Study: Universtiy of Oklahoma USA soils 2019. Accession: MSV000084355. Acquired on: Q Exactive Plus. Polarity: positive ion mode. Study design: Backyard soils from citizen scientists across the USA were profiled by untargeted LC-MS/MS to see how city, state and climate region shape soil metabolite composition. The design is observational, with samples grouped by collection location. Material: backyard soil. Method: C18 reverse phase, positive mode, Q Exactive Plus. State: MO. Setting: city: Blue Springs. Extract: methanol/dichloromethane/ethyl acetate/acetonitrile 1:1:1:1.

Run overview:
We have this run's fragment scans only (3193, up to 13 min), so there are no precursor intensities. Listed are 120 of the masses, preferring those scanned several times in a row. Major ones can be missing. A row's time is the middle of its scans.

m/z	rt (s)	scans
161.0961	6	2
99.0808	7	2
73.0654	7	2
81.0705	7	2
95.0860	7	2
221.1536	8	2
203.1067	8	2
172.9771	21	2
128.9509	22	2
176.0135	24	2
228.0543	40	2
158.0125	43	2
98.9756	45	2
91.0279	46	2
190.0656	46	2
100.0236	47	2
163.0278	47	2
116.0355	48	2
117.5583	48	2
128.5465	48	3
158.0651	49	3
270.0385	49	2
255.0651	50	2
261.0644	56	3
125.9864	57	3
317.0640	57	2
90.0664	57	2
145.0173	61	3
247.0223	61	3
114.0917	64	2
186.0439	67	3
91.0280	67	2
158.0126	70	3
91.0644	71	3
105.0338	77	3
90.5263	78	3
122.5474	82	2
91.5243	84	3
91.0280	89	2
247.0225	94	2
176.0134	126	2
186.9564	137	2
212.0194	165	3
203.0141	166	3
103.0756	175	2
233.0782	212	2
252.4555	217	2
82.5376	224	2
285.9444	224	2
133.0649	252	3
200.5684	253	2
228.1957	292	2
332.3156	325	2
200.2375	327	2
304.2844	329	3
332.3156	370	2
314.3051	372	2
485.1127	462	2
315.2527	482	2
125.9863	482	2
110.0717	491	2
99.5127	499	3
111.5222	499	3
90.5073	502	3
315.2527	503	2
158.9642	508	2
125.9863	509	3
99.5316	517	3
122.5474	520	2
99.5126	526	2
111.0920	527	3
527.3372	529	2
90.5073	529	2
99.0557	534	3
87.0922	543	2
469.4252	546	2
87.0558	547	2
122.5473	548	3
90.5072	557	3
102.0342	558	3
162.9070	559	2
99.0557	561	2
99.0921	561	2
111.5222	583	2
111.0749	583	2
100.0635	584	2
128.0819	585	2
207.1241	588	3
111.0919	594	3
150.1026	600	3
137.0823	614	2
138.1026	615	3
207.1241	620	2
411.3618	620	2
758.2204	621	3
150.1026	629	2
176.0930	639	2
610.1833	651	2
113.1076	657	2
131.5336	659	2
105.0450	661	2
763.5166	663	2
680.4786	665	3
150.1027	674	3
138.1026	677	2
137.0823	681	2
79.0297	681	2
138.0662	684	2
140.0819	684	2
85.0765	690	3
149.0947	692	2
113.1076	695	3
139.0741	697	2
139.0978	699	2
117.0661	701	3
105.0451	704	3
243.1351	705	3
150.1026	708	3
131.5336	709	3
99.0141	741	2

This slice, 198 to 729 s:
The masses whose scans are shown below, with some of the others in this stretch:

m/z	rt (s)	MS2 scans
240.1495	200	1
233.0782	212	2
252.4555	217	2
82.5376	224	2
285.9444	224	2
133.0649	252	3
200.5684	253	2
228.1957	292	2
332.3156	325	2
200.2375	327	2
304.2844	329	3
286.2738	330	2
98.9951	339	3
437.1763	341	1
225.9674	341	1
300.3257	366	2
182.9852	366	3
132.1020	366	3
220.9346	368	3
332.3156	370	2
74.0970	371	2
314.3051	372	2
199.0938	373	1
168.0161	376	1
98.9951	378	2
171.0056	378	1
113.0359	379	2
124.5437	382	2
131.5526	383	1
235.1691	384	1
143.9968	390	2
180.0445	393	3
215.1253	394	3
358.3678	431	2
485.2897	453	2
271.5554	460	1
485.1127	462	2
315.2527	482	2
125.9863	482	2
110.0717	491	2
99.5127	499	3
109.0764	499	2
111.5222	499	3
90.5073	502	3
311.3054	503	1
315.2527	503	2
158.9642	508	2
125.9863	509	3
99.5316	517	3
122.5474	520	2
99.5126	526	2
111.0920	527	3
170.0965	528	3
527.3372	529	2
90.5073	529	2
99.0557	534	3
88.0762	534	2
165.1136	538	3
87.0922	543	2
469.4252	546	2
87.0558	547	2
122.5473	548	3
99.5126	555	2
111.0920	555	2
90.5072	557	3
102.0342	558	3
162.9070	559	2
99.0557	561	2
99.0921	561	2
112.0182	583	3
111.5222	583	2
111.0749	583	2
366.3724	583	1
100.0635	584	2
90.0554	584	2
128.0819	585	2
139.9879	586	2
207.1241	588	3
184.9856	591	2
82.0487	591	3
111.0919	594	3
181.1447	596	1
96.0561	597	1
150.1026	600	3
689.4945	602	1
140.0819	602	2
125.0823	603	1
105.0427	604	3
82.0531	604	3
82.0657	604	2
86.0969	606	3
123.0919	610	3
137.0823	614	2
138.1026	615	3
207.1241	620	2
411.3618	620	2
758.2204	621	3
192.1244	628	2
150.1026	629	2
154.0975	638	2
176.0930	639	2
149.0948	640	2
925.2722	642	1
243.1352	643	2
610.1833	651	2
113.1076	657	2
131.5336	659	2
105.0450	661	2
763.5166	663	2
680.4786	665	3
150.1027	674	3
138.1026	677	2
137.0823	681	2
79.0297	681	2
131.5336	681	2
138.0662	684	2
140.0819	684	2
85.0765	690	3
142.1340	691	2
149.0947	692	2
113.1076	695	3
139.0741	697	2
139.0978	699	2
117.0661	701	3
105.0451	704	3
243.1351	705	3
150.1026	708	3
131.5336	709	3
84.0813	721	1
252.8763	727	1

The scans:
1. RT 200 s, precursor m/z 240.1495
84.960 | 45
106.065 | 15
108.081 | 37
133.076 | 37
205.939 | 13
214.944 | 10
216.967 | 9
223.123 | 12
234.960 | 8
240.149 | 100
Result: Ion formula C15H18N3+; adduct and structure open.
Peak formulas, by exact mass: 106.065 C7H8N+; 108.081 C7H10N+; 133.076 C8H9N2+; 223.123 C15H15N2+ loss of NH3; 240.149 C15H18N3+ (precursor)

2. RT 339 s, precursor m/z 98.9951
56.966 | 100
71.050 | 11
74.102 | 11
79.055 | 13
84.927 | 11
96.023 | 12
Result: Likely inorganic or metal-containing ion. This scan alone may not settle the call.

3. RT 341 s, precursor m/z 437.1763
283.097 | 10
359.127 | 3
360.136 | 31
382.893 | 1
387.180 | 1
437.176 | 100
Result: Candidate ion formulas, none certain: C29H25O4+, score 0.25.

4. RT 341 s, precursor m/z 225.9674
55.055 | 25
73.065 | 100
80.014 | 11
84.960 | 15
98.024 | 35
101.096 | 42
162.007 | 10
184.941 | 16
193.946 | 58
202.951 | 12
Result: Likely inorganic or metal-containing ion. This scan alone may not settle the call.

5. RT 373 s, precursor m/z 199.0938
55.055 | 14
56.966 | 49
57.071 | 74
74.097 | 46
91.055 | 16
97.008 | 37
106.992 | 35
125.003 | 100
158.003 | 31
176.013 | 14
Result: Low-mass fragments fit 57.071 C4H9+, 55.055 C4H7+.

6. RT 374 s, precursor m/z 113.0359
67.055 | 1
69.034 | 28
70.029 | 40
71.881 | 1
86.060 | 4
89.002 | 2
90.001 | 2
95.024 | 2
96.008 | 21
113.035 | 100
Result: [M+H]+ of C4H4N2O2; best candidate, uncertain: Uracil, O=c1cc[nH]c(=O)[nH]1.
Structure candidates for C4H4N2O2 [M+H]+, most likely first: Uracil, O=c1cc[nH]c(=O)[nH]1, p=0.52; something else, p=0.48
Peak formulas, by exact mass: 70.029 C3H4NO+ loss of HNCO; 95.024 C4H3N2O+ loss of H2O; 96.008 C4H2NO2+ loss of NH3; 113.035 C4H5N2O2+ (precursor)

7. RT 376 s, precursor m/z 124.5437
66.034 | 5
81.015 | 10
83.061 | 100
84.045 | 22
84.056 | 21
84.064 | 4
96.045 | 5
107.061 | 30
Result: Not annotated.

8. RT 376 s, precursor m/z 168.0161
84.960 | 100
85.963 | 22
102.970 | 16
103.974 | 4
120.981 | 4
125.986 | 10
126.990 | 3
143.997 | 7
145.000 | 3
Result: Likely inorganic or metal-containing ion.

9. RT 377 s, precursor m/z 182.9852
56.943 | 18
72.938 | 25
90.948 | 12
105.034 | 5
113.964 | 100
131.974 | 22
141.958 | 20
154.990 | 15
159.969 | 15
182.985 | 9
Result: Likely inorganic or metal-containing ion.

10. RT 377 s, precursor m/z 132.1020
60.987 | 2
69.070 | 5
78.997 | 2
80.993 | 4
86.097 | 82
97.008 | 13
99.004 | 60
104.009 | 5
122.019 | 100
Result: Ion formula C6H14NO2+; adduct and structure open. Much of the strong signal is not assigned to this ion.

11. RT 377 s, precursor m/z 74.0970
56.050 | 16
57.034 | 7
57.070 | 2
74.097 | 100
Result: Ion formula probably C4H12N+.

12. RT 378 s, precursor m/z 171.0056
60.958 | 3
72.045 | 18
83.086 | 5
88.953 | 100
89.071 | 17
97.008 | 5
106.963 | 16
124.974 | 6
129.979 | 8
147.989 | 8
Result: Unassigned.

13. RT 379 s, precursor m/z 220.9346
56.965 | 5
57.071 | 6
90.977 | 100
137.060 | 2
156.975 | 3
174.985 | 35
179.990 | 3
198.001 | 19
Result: Likely inorganic or metal-containing ion.

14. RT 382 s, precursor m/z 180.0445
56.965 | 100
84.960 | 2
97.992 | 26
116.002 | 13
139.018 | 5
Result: Probably not a sample metabolite as such: calcium adduct ion, CaC6H10N3O+.

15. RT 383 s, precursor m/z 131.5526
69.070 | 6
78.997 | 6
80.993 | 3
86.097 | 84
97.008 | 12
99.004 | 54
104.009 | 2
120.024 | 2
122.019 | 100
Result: Unknown.

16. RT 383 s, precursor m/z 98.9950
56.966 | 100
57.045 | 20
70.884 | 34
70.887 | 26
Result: Likely inorganic or metal-containing ion.

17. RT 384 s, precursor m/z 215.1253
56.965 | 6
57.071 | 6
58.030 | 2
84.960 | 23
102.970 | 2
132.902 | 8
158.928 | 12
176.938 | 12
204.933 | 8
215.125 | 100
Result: Likely inorganic or metal-containing ion.

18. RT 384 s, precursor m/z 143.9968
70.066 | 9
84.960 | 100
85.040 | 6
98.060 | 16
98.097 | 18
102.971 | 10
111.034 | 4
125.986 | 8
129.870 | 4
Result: Unknown.

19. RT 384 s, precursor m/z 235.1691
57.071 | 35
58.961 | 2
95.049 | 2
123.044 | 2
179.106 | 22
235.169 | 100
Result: [M+H]+ of C15H22O2; a weak lead is 3,5-Ditert-butyl-4-hydroxybenzaldehyde, CC(C)(C)c1cc(C=O)cc(C(C)(C)C)c1O or something close to it.
Structure candidates for C15H22O2 [M+H]+, most likely first: 3,5-Ditert-butyl-4-hydroxybenzaldehyde, CC(C)(C)c1cc(C=O)cc(C(C)(C)C)c1O, p=0.46; 3,5-Di-tert-butylsalicylaldehyde, CC(C)(C)c1cc(C=O)c(O)c(C(C)(C)C)c1, p=0.06; something else, p=0.48
Peak formulas, by exact mass: 57.071 C4H9+; 95.049 C6H7O+; 123.044 C7H7O2+; 179.106 C11H15O2+ loss of C4H8; 235.169 C15H23O2+ (precursor)

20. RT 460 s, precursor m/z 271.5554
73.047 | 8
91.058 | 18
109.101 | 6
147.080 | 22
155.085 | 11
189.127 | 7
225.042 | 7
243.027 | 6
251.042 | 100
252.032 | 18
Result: No confident match or formula.

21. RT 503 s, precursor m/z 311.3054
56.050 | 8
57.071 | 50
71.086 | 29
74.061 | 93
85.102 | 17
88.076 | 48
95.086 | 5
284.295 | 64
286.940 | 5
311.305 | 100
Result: Ion formula probably C19H39N2O+.
Peak formulas, by exact mass: 56.050 C3H6N+; 57.071 C4H9+; 71.086 C5H11+; 74.061 C3H8NO+; 85.102 C6H13+; 88.076 C4H10NO+; 95.086 C7H11+; 284.295 C18H38NO+ loss of HCN; 311.305 C19H39N2O+ (precursor)

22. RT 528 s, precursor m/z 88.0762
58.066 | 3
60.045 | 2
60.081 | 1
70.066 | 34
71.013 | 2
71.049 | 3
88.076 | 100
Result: Likely formula C4H9NO ([M+H]+, ion C4H10NO+).
Structure candidates for C4H9NO [M+H]+, most likely first: 2-(1-Aziridinyl)ethanol, OCCN1CC1, p=0.25; something else, p=0.75
Peak formulas, by exact mass: 58.066 C3H8N+ loss of CH2O; 60.045 C2H6NO+ loss of C2H4; 60.081 C3H10N+ loss of CO; 70.066 C4H8N+ loss of H2O; 71.049 C4H7O+ loss of NH3; 88.076 C4H10NO+ (precursor)

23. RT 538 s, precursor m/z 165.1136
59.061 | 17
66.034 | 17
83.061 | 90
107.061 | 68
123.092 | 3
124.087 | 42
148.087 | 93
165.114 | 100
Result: Ion formula C8H13N4+; adduct and structure open.
Peak formulas, by exact mass: 59.061 C2H7N2+; 66.034 C4H4N+ loss of C4H9N3; 83.061 C4H7N2+ loss of C4H6N2; 107.061 C6H7N2+ loss of C2H6N2; 124.087 C6H10N3+ loss of C2H3N; 148.087 C8H10N3+ loss of NH3; 165.114 C8H13N4+ (precursor)

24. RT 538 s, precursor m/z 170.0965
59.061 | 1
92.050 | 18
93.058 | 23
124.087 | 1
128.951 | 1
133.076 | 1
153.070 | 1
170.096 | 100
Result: Ion formula C12H12N+; adduct and structure open.
Peak formulas, by exact mass: 92.050 C6H6N+ loss of C6H6; 93.058 C6H7N+•; 153.070 C12H9+ loss of NH3; 170.096 C12H12N+ (precursor)

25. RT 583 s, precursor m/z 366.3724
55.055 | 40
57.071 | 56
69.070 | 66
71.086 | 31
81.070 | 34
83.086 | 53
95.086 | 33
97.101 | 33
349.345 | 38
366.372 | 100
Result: Likely formula C24H47NO ([M+H]+, ion C24H48NO+).
Peak formulas, by exact mass: 55.055 C4H7+; 57.071 C4H9+; 69.070 C5H9+; 71.086 C5H11+; 81.070 C6H9+; 83.086 C6H11+; 95.086 C7H11+; 97.101 C7H13+; 349.345 C24H45O+ loss of NH3; 366.372 C24H48NO+ (precursor)

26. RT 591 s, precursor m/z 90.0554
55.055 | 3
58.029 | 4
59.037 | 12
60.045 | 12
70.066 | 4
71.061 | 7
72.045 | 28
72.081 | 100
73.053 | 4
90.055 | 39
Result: Ion formula probably C3H8NO2+.

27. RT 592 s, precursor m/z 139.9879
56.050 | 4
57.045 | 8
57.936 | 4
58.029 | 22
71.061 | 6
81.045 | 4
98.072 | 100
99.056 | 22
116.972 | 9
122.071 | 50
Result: Not annotated.

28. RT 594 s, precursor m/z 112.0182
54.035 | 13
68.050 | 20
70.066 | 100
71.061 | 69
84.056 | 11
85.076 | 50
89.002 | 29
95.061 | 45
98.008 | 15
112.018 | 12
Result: Unassigned.

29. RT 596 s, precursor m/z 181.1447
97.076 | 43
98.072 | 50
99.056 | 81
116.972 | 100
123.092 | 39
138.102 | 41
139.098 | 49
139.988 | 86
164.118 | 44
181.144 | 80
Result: Ion formula probably C9H17N4+.
Peak formulas, by exact mass: 97.076 C5H9N2+ loss of C4H8N2; 98.072 C4H8N3+ loss of C5H9N; 123.092 C7H11N2+ loss of C2H6N2; 138.102 C7H12N3+ loss of C2H5N; 139.098 C6H11N4+ loss of C3H6; 164.118 C9H14N3+ loss of NH3; 181.144 C9H17N4+ (precursor)

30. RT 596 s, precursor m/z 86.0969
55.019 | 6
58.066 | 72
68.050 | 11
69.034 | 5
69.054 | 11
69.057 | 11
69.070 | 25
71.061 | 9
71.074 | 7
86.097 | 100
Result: Likely formula C5H11N ([M+H]+, ion C5H12N+). Class: Organonitrogen compounds.
Structure candidates for C5H11N [M+H]+, most likely first: pentan-3-imine, CCC(=N)CC, p=0.06; pentan-2-imine, CCCC(C)=N, p=0.04; something else, p=0.90
Peak formulas, by exact mass: 58.066 C3H8N+ loss of C2H4; 69.070 C5H9+ loss of NH3; 86.097 C5H12N+ (precursor)

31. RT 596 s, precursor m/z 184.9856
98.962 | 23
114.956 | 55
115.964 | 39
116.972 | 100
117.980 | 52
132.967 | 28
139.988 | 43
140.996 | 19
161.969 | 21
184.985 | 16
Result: Likely inorganic or metal-containing ion.

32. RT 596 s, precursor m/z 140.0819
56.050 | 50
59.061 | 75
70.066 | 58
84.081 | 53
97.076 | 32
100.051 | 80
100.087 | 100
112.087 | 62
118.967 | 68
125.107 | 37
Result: Ion formula probably C6H10N3O+.
Peak formulas, by exact mass: 56.050 C3H6N+ loss of C3H4N2O; 59.061 C2H7N2+ loss of C4H3NO; 70.066 C4H8N+ loss of C2H2N2O; 84.081 C5H10N+ loss of CN2O; 97.076 C5H9N2+ loss of HNCO; 100.051 C3H6N3O+ loss of C3H4; 112.087 C5H10N3+ loss of CO

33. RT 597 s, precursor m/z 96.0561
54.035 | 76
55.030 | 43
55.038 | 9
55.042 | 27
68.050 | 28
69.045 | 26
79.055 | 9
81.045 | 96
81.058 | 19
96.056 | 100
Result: Ion formula probably C4H6N3+.
Structure candidates for C4H5N3 [M+H]+, most likely first: 2-aminopyrimidine, Nc1ncccn1, p=0.14; something else, p=0.86
Peak formulas, by exact mass: 54.035 C3H4N+ loss of CH2N2; 55.030 C2H3N2+ loss of C2H3N; 69.045 C3H5N2+ loss of HCN; 96.056 C4H6N3+ (precursor)

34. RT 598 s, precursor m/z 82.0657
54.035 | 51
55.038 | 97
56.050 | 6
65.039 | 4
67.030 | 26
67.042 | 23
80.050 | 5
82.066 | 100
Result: Likely formula C5H7N ([M+H]+, ion C5H8N+).

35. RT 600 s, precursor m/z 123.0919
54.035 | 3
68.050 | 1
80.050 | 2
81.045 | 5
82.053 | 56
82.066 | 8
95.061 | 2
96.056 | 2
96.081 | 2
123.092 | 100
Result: Likely formula C7H10N2 ([M+H]+, ion C7H11N2+).
Structure candidates for C7H10N2 [M+H]+, most likely first: N-prop-2-enyl-1H-pyrrol-2-amine, C=CCNc1ccc[nH]1, p=0.26; N-prop-2-enyl-1H-pyrrol-3-amine, C=CCNc1cc[nH]c1, p=0.11; N-prop-2-enylpyrrol-1-amine, C=CCNn1cccc1, p=0.04; something else, p=0.59
Peak formulas, by exact mass: 54.035 C3H4N+ loss of C4H7N; 81.045 C4H5N2+ loss of C3H6; 82.066 C5H8N+ loss of C2H3N; 123.092 C7H11N2+ (precursor)

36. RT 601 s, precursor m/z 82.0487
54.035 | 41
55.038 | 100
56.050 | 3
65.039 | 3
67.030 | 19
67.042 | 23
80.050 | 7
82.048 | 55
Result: Mass differences fit HCN to 55.038.

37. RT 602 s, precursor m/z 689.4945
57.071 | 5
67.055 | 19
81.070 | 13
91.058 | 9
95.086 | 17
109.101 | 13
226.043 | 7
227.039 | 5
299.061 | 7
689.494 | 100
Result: Low-mass fragments fit 109.101 C8H13+, 95.086 C7H11+, 81.070 C6H9+, 67.055 C5H7+, 57.071 C4H9+.

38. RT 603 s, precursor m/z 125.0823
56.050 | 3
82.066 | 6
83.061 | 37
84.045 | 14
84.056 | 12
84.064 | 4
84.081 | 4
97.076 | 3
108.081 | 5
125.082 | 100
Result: Low-mass fragments fit 108.081 C7H10N+, 97.076 C5H9N2+, 84.081 C5H10N+, 84.045 C4H6NO+, 83.061 C4H7N2+, 82.066 C5H8N+, 56.050 C3H6N+. Commonly read as 84.045 (glutamate or glutamine fragment), though other structures fit.

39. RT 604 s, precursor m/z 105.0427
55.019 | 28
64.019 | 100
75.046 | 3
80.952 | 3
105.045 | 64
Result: Ion formula probably C6H5N2+.
Peak formulas, by exact mass: 64.019 C4H2N+ loss of C2H3N; 105.045 C6H5N2+ (precursor)

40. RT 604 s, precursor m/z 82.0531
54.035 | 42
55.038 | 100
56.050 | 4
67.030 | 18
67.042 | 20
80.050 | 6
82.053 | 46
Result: Low-mass fragments fit 67.030 C3H3N2+, 54.035 C3H4N+.

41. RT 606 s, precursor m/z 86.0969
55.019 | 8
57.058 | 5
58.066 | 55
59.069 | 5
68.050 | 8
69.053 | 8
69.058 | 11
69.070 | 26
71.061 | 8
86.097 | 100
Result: Likely formula C5H11N ([M+H]+, ion C5H12N+).
Structure candidates for C5H11N [M+H]+, most likely first: pentan-3-imine, CCC(=N)CC, p=0.06; pentan-2-imine, CCCC(C)=N, p=0.04; something else, p=0.90
Peak formulas, by exact mass: 58.066 C3H8N+ loss of C2H4; 69.070 C5H9+ loss of NH3; 86.097 C5H12N+ (precursor)

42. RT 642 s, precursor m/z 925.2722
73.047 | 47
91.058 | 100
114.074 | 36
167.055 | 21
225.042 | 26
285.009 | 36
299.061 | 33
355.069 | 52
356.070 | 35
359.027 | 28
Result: Likely siloxane background ion.

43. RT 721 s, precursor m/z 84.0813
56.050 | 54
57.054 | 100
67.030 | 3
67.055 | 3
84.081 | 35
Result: Likely formula C5H9N ([M+H]+, ion C5H10N+).

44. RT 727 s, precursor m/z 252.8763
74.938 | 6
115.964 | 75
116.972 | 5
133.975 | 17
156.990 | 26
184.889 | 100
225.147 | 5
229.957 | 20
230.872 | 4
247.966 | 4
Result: Likely inorganic or metal-containing ion.

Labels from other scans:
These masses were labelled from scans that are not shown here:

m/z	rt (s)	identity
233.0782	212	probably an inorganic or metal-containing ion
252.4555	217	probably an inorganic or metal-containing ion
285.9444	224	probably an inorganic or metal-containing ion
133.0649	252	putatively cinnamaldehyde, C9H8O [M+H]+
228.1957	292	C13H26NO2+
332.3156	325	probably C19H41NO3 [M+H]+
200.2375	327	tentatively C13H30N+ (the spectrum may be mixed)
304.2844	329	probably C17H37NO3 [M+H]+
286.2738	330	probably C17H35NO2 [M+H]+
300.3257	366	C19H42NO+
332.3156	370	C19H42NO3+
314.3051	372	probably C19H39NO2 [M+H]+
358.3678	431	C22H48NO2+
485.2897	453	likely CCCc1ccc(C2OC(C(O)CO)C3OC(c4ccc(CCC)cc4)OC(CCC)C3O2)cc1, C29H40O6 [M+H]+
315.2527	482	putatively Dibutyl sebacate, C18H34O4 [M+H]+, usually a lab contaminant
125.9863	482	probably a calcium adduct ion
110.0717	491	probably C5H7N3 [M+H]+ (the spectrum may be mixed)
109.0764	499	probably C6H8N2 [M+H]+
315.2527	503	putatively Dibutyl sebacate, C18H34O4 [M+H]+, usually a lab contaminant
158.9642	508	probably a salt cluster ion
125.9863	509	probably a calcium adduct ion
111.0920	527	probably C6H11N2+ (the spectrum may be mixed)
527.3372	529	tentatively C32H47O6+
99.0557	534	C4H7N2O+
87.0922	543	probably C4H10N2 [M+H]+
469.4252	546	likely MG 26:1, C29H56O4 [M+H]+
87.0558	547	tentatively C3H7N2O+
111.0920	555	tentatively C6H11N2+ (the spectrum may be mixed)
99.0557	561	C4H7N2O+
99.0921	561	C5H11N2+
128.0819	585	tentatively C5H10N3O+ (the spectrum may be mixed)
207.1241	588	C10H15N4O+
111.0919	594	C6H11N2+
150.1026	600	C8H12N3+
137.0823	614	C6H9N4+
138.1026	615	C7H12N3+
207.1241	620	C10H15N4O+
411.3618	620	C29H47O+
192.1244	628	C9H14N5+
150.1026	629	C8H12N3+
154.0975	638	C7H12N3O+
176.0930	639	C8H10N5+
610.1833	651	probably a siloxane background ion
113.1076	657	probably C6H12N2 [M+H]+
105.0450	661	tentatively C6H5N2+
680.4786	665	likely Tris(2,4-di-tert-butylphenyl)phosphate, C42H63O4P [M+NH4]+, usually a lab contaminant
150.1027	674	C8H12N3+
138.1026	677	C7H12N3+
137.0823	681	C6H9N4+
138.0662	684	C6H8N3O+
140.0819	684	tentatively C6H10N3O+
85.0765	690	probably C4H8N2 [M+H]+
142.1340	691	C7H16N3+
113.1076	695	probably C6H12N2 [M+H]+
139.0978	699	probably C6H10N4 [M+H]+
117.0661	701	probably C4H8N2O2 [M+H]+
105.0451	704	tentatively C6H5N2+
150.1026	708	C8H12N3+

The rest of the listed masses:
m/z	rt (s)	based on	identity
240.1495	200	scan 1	C15H18N3+
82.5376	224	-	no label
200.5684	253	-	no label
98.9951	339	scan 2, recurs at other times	probably an inorganic or metal-containing ion (perhaps background, or a peak's tail)
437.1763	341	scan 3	no label
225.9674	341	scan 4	probably an inorganic or metal-containing ion
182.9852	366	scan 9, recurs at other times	probably an inorganic or metal-containing ion (perhaps background, or a peak's tail)
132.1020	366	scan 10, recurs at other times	probably C6H14NO2+ (the spectrum may be mixed) (perhaps background, or a peak's tail)
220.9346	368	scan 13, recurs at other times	probably an inorganic or metal-containing ion (perhaps background, or a peak's tail)
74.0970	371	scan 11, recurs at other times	tentatively C4H12N+ (perhaps background, or a peak's tail)
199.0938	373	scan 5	no label
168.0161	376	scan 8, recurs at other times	probably an inorganic or metal-containing ion (perhaps background, or a peak's tail)
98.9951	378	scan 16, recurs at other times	probably an inorganic or metal-containing ion (perhaps background, or a peak's tail)
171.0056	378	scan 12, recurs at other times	no label (perhaps background, or a peak's tail)
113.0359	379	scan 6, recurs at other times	tentatively Uracil, C4H4N2O2 [M+H]+ (perhaps background, or a peak's tail)
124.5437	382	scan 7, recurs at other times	no label (perhaps background, or a peak's tail)
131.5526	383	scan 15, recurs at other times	no label (perhaps background, or a peak's tail)
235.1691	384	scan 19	tentatively 3,5-Ditert-butyl-4-hydroxybenzaldehyde or an isomer, C15H22O2 [M+H]+, usually a lab contaminant
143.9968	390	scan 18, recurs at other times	no label (perhaps background, or a peak's tail)
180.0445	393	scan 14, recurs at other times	probably a calcium adduct ion (perhaps background, or a peak's tail)
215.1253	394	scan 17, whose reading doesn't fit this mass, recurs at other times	no label (perhaps background, or a peak's tail)
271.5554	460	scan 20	no label
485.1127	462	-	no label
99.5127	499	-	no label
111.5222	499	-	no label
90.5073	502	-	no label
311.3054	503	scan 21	tentatively C19H39N2O+
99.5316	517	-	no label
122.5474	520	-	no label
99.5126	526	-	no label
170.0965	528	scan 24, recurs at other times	C12H12N+ (perhaps background, or a peak's tail)
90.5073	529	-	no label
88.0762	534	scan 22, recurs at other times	probably C4H9NO [M+H]+ (perhaps background, or a peak's tail)
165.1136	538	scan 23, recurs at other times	C8H13N4+ (perhaps background, or a peak's tail)
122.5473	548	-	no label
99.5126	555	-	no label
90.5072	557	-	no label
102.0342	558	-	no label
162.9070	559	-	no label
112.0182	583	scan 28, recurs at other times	no label (perhaps background, or a peak's tail)
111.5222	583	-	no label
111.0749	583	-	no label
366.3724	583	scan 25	probably C24H47NO [M+H]+
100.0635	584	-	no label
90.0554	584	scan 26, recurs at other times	tentatively C3H8NO2+ (perhaps background, or a peak's tail)
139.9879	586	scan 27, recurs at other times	no label (perhaps background, or a peak's tail)
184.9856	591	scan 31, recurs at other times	probably an inorganic or metal-containing ion (perhaps background, or a peak's tail)
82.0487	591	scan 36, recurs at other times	no label (perhaps background, or a peak's tail)
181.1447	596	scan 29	tentatively C9H17N4+
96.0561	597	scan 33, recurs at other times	tentatively C4H6N3+ (perhaps background, or a peak's tail)
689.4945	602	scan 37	no label
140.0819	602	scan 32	tentatively C6H10N3O+
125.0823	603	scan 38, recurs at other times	no label (perhaps background, or a peak's tail)
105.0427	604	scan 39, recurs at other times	tentatively C6H5N2+ (perhaps background, or a peak's tail)
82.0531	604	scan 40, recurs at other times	no label (perhaps background, or a peak's tail)
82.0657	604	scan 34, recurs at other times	probably C5H7N [M+H]+ (perhaps background, or a peak's tail)
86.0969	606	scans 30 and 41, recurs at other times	probably C5H11N [M+H]+ (perhaps background, or a peak's tail)
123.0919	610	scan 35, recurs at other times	probably C7H10N2 [M+H]+ (perhaps background, or a peak's tail)
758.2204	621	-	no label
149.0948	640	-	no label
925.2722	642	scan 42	probably a siloxane background ion
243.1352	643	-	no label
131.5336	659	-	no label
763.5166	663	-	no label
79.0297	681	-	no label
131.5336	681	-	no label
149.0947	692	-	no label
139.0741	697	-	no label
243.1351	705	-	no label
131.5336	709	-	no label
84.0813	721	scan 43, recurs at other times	probably C5H9N [M+H]+ (perhaps background, or a peak's tail)
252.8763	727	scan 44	probably an inorganic or metal-containing ion